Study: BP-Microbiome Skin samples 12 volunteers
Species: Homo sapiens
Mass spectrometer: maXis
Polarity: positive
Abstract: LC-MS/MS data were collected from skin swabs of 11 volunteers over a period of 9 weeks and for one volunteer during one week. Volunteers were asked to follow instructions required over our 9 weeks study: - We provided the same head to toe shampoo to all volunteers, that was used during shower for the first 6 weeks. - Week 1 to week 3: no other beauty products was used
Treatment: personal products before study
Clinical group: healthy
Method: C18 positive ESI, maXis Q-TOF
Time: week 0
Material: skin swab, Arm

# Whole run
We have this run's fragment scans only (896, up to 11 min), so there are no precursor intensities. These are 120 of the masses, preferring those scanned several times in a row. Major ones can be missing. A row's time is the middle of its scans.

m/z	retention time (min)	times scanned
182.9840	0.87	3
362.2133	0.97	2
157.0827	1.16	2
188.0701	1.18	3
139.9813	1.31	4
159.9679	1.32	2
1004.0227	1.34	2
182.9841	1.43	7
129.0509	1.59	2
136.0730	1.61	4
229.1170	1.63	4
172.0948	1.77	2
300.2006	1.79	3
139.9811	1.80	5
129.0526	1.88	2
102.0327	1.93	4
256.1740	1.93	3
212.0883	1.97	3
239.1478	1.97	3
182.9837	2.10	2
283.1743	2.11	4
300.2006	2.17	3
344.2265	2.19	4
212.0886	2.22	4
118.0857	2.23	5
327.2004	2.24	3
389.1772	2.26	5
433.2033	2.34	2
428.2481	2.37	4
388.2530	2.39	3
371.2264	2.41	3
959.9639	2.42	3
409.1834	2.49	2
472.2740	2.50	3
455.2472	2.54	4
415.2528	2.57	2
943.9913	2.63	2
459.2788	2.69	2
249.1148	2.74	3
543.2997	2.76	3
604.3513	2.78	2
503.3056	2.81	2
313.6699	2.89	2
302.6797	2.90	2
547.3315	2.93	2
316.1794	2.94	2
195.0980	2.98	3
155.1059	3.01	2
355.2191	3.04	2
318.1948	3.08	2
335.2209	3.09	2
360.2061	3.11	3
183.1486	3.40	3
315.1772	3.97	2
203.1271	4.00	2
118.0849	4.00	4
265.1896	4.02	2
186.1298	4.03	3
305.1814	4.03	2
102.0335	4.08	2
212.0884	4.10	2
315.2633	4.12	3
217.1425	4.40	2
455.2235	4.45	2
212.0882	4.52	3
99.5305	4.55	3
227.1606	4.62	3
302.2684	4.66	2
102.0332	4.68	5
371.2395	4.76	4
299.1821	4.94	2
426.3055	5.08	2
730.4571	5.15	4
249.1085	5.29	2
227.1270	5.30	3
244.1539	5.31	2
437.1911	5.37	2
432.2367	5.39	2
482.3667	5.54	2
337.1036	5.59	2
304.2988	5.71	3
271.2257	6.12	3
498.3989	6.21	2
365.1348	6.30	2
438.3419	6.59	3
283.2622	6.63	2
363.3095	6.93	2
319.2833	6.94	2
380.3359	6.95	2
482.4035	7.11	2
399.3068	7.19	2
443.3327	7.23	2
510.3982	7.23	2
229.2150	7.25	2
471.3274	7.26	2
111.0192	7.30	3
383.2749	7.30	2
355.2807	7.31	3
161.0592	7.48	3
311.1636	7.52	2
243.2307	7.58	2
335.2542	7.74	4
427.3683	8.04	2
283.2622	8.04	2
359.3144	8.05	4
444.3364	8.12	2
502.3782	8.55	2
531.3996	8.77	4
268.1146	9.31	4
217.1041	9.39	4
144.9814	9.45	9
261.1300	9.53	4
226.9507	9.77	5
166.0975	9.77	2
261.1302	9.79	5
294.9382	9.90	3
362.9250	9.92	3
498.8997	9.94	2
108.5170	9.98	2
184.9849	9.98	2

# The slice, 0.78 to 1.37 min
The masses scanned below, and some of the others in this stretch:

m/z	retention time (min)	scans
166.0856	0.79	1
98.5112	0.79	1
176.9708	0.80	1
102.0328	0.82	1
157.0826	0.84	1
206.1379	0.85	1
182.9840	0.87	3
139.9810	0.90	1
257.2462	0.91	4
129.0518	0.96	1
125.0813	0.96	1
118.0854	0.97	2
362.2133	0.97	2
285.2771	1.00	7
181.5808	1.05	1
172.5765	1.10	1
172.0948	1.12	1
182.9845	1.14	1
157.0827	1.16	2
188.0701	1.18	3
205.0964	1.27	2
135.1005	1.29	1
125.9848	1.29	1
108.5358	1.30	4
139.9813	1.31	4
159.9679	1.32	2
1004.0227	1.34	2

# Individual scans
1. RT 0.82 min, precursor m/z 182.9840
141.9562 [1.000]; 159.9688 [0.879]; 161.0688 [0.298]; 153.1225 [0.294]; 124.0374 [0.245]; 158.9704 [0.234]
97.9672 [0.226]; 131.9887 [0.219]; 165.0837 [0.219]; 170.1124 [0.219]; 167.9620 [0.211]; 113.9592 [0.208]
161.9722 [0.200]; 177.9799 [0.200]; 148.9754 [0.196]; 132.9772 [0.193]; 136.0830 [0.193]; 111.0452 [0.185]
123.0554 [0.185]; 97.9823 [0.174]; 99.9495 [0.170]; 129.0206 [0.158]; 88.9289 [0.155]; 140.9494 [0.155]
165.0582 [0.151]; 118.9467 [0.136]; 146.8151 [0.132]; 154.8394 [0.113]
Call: Reads as inorganic or metal-containing ion. This scan alone may not settle the call. (p = 0.78)

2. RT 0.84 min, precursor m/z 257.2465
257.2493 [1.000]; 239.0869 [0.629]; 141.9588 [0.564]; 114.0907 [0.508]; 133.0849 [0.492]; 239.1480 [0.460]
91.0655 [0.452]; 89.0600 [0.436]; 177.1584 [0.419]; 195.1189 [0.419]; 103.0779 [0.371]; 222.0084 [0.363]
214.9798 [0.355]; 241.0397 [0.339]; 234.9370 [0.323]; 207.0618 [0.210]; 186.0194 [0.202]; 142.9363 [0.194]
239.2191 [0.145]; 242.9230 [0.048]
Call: Best ion formula, uncertain: C16H33O2+. This scan alone may not settle the call. Some main peaks are unassigned, so the spectrum may be mixed.

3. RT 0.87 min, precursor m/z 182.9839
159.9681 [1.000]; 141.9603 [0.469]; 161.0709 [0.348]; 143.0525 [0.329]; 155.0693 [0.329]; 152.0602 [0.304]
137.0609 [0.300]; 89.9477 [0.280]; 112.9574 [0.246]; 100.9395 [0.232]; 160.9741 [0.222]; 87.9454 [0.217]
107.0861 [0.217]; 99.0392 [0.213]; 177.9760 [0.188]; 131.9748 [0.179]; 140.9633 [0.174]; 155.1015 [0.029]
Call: Reads as inorganic or metal-containing ion. This scan alone may not settle the call. (p = 0.75)

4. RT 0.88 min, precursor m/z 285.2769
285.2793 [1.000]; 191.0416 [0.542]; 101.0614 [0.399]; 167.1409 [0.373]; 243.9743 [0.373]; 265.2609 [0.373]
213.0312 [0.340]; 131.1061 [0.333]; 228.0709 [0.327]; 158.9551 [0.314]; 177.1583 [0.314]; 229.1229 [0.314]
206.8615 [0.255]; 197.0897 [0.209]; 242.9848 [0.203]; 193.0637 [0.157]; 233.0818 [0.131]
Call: Best ion formula, uncertain: C18H37O2+. This scan alone may not settle the call. Some main peaks are unassigned, so the spectrum may be mixed.

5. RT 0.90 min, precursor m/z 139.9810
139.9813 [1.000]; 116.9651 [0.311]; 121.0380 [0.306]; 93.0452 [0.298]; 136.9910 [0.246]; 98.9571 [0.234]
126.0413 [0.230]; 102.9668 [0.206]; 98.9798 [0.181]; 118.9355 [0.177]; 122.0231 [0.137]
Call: Reads as inorganic or metal-containing ion. This scan alone may not settle the call. (p = 0.72)

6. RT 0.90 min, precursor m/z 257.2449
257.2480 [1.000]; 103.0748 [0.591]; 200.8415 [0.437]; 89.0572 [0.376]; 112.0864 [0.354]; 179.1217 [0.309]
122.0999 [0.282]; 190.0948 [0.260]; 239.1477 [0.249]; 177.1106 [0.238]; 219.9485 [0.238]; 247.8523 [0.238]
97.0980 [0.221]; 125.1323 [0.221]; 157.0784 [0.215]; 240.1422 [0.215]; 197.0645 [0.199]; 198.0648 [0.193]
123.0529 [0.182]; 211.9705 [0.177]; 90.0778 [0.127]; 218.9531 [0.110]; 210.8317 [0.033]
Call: Best ion formula, uncertain: C16H33O2+. This scan alone may not settle the call. Some main peaks are unassigned, so the spectrum may be mixed.

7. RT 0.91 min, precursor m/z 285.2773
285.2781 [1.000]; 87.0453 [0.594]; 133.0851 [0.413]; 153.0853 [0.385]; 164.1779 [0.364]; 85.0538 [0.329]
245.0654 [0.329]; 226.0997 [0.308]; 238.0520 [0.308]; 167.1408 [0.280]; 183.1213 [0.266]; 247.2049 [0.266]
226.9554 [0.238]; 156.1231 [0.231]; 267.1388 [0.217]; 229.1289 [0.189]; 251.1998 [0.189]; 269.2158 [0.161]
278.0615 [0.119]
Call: Best ion formula, uncertain: C18H37O2+. This scan alone may not settle the call. Some main peaks are unassigned, so the spectrum may be mixed.

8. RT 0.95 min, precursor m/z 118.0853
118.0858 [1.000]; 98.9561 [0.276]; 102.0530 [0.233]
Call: Best ion formula, uncertain: C5H12NO2+.

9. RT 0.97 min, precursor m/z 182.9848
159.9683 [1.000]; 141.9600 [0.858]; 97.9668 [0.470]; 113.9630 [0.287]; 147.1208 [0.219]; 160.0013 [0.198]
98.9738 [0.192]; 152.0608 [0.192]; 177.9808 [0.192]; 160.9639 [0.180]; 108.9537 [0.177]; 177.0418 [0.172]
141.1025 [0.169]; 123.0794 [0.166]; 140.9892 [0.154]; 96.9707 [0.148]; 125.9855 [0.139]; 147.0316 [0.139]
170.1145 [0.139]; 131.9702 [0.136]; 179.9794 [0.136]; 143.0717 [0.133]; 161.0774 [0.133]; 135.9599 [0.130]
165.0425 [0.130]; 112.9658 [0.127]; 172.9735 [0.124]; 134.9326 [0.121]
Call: Reads as inorganic or metal-containing ion. This scan alone may not settle the call. (p = 0.78)

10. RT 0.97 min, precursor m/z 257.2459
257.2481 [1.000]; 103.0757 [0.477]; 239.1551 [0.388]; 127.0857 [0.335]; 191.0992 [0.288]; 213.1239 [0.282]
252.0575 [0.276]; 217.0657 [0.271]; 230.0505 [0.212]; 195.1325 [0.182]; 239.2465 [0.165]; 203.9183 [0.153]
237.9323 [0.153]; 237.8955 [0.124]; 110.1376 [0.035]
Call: Best ion formula, uncertain: C16H33O2+. This scan alone may not settle the call. Some main peaks are unassigned, so the spectrum may be mixed.

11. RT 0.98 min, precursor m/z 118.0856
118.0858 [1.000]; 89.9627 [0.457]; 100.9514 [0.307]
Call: Ion formula C5H12NO2+; adduct and structure open. This scan alone may not settle the call.

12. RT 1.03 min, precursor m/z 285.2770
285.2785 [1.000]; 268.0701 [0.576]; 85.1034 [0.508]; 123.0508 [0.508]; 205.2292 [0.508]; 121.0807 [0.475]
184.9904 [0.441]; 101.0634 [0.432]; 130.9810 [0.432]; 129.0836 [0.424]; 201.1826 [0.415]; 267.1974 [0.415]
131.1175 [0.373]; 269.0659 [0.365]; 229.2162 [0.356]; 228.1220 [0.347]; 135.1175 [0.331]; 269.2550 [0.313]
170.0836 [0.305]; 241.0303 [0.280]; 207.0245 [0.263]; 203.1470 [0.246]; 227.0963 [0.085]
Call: Best ion formula, uncertain: C18H37O2+. This scan alone may not settle the call. Some main peaks are unassigned, so the spectrum may be mixed.

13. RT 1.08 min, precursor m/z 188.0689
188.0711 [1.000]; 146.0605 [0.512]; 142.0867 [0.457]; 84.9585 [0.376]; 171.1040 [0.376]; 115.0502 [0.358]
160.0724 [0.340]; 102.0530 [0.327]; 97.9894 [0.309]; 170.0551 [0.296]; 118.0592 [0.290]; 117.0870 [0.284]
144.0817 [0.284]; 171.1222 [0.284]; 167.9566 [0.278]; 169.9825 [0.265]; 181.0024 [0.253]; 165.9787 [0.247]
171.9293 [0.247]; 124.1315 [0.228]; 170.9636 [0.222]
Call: Ion formula C11H10NO2+; adduct and structure open. This scan alone may not settle the call. Some main peaks are unassigned, so the spectrum may be mixed.

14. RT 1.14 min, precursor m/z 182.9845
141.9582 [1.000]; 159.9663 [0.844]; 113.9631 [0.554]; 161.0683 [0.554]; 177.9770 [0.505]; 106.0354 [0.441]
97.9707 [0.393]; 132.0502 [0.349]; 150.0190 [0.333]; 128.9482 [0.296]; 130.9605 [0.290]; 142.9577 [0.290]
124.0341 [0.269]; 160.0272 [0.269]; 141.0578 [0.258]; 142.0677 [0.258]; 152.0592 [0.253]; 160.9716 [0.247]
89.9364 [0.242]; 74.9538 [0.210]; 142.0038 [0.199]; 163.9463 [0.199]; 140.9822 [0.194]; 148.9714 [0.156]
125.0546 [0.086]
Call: Reads as inorganic or metal-containing ion. This scan alone may not settle the call. (p = 0.78)

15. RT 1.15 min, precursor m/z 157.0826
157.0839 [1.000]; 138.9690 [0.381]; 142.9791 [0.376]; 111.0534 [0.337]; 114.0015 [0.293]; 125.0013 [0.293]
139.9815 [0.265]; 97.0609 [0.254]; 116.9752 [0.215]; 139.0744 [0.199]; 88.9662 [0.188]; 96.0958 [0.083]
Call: Best ion formula, uncertain: C6H14NaO3+. Another ion of the same compound would help confirm this. Some main peaks are unassigned, so the spectrum may be mixed.

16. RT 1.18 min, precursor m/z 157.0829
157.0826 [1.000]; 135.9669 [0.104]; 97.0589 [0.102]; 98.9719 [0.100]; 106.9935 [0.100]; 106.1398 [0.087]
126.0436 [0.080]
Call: Best ion formula, uncertain: C6H14NaO3+. Another ion of the same compound would help confirm this.

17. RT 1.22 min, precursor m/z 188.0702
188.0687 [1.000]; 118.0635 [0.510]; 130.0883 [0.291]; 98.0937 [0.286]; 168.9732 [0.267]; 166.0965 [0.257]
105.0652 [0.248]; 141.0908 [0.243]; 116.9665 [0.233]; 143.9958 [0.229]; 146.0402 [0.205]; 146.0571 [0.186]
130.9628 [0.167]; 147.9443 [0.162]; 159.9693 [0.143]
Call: Best ion formula, uncertain: C11H10NO2+. Some main peaks are unassigned, so the spectrum may be mixed.

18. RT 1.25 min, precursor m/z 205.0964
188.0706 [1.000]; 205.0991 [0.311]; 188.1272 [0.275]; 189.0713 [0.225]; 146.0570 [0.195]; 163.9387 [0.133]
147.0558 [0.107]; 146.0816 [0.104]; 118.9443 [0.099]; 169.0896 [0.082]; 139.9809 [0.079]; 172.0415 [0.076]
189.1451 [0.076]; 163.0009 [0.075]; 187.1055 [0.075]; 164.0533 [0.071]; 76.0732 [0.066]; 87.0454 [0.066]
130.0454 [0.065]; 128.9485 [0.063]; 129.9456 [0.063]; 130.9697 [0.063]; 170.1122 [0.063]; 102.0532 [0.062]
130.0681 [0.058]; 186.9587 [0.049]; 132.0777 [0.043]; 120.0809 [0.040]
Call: Ion formula C11H13N2O2+; adduct and structure open. (p = 0.91).
Peaks: 87.0454 C4H7O2+; 120.0809 C8H10N+ (loss of C3H3NO2); 147.0558 C8H7N2O+ (loss of C3H6O); 188.0706 C11H10NO2+ (loss of NH3); 205.0991 C11H13N2O2+ precursor

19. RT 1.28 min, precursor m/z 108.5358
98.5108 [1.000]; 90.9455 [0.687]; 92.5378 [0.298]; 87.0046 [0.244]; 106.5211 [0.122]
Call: Reads as inorganic or metal-containing ion. This scan alone may not settle the call. (p = 0.74)

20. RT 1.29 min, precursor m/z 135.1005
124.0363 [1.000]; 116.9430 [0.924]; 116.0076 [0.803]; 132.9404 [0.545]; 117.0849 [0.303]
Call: Best ion formula, uncertain: C6H15O3+. This scan alone may not settle the call. Some main peaks are unassigned, so the spectrum may be mixed.

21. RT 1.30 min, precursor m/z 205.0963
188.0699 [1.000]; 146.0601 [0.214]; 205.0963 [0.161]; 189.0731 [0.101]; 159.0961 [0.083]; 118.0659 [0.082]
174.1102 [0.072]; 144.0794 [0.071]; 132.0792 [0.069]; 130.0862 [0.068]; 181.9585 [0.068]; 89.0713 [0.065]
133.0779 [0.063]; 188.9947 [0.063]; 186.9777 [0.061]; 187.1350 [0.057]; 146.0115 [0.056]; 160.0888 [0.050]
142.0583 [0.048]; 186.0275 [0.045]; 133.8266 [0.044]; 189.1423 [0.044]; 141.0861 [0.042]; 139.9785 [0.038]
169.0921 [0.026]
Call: Likely Tryptophan, NC(Cc1c[nH]c2ccccc12)C(=O)O (C11H12N2O2, [M+H]+). (p = 0.87). Likely class: Indoles and derivatives.
Peaks: 89.0713 C3H9N2O+; 118.0659 C8H8N+ from *c1c[nH]c2ccccc12; 132.0792 C9H10N+ from *Cc1c[nH]c2ccccc12; 144.0794 C10H10N+ (loss of CH3NO2); 146.0601 C9H8NO+ (loss of C2H5NO); 188.0699 C11H10NO2+ (loss of NH3); 205.0963 C11H13N2O2+ precursor
Chance of each structure for C11H12N2O2 [M+H]+: Tryptophan, NC(Cc1c[nH]c2ccccc12)C(=O)O: 87%; other: 13%

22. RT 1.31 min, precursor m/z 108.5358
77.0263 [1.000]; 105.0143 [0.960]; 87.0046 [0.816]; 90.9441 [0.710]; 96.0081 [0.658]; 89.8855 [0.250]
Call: Reads as inorganic or metal-containing ion. This scan alone may not settle the call. (p = 0.66)

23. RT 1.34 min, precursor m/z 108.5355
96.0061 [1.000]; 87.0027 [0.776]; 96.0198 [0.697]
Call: Reads as inorganic or metal-containing ion. This scan alone may not settle the call. (p = 0.76)

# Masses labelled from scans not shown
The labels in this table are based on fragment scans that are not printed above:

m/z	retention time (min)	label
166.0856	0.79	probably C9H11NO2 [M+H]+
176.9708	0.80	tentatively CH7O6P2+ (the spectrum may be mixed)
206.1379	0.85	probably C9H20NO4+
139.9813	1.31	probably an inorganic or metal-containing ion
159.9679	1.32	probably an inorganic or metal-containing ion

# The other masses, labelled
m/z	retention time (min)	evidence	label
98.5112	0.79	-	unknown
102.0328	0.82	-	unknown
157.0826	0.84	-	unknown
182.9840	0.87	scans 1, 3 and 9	probably an inorganic or metal-containing ion
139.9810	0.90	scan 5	probably an inorganic or metal-containing ion
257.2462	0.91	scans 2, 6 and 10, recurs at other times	tentatively C16H33O2+ (the spectrum may be mixed) (perhaps background, or a peak's tail)
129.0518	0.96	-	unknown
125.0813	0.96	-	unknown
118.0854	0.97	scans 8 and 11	tentatively C5H12NO2+
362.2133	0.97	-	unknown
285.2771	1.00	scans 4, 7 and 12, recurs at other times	tentatively C18H37O2+ (the spectrum may be mixed) (perhaps background, or a peak's tail)
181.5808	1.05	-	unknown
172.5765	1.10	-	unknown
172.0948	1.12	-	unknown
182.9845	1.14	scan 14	probably an inorganic or metal-containing ion
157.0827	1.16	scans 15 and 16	tentatively C6H14NaO3+ (the spectrum may be mixed)
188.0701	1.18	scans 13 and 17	probably C11H10NO2+ (the spectrum may be mixed)
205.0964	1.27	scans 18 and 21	likely Tryptophan, C11H12N2O2 [M+H]+
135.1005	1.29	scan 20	tentatively C6H15O3+ (the spectrum may be mixed)
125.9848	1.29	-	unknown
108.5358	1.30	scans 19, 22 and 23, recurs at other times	probably an inorganic or metal-containing ion (perhaps background, or a peak's tail)
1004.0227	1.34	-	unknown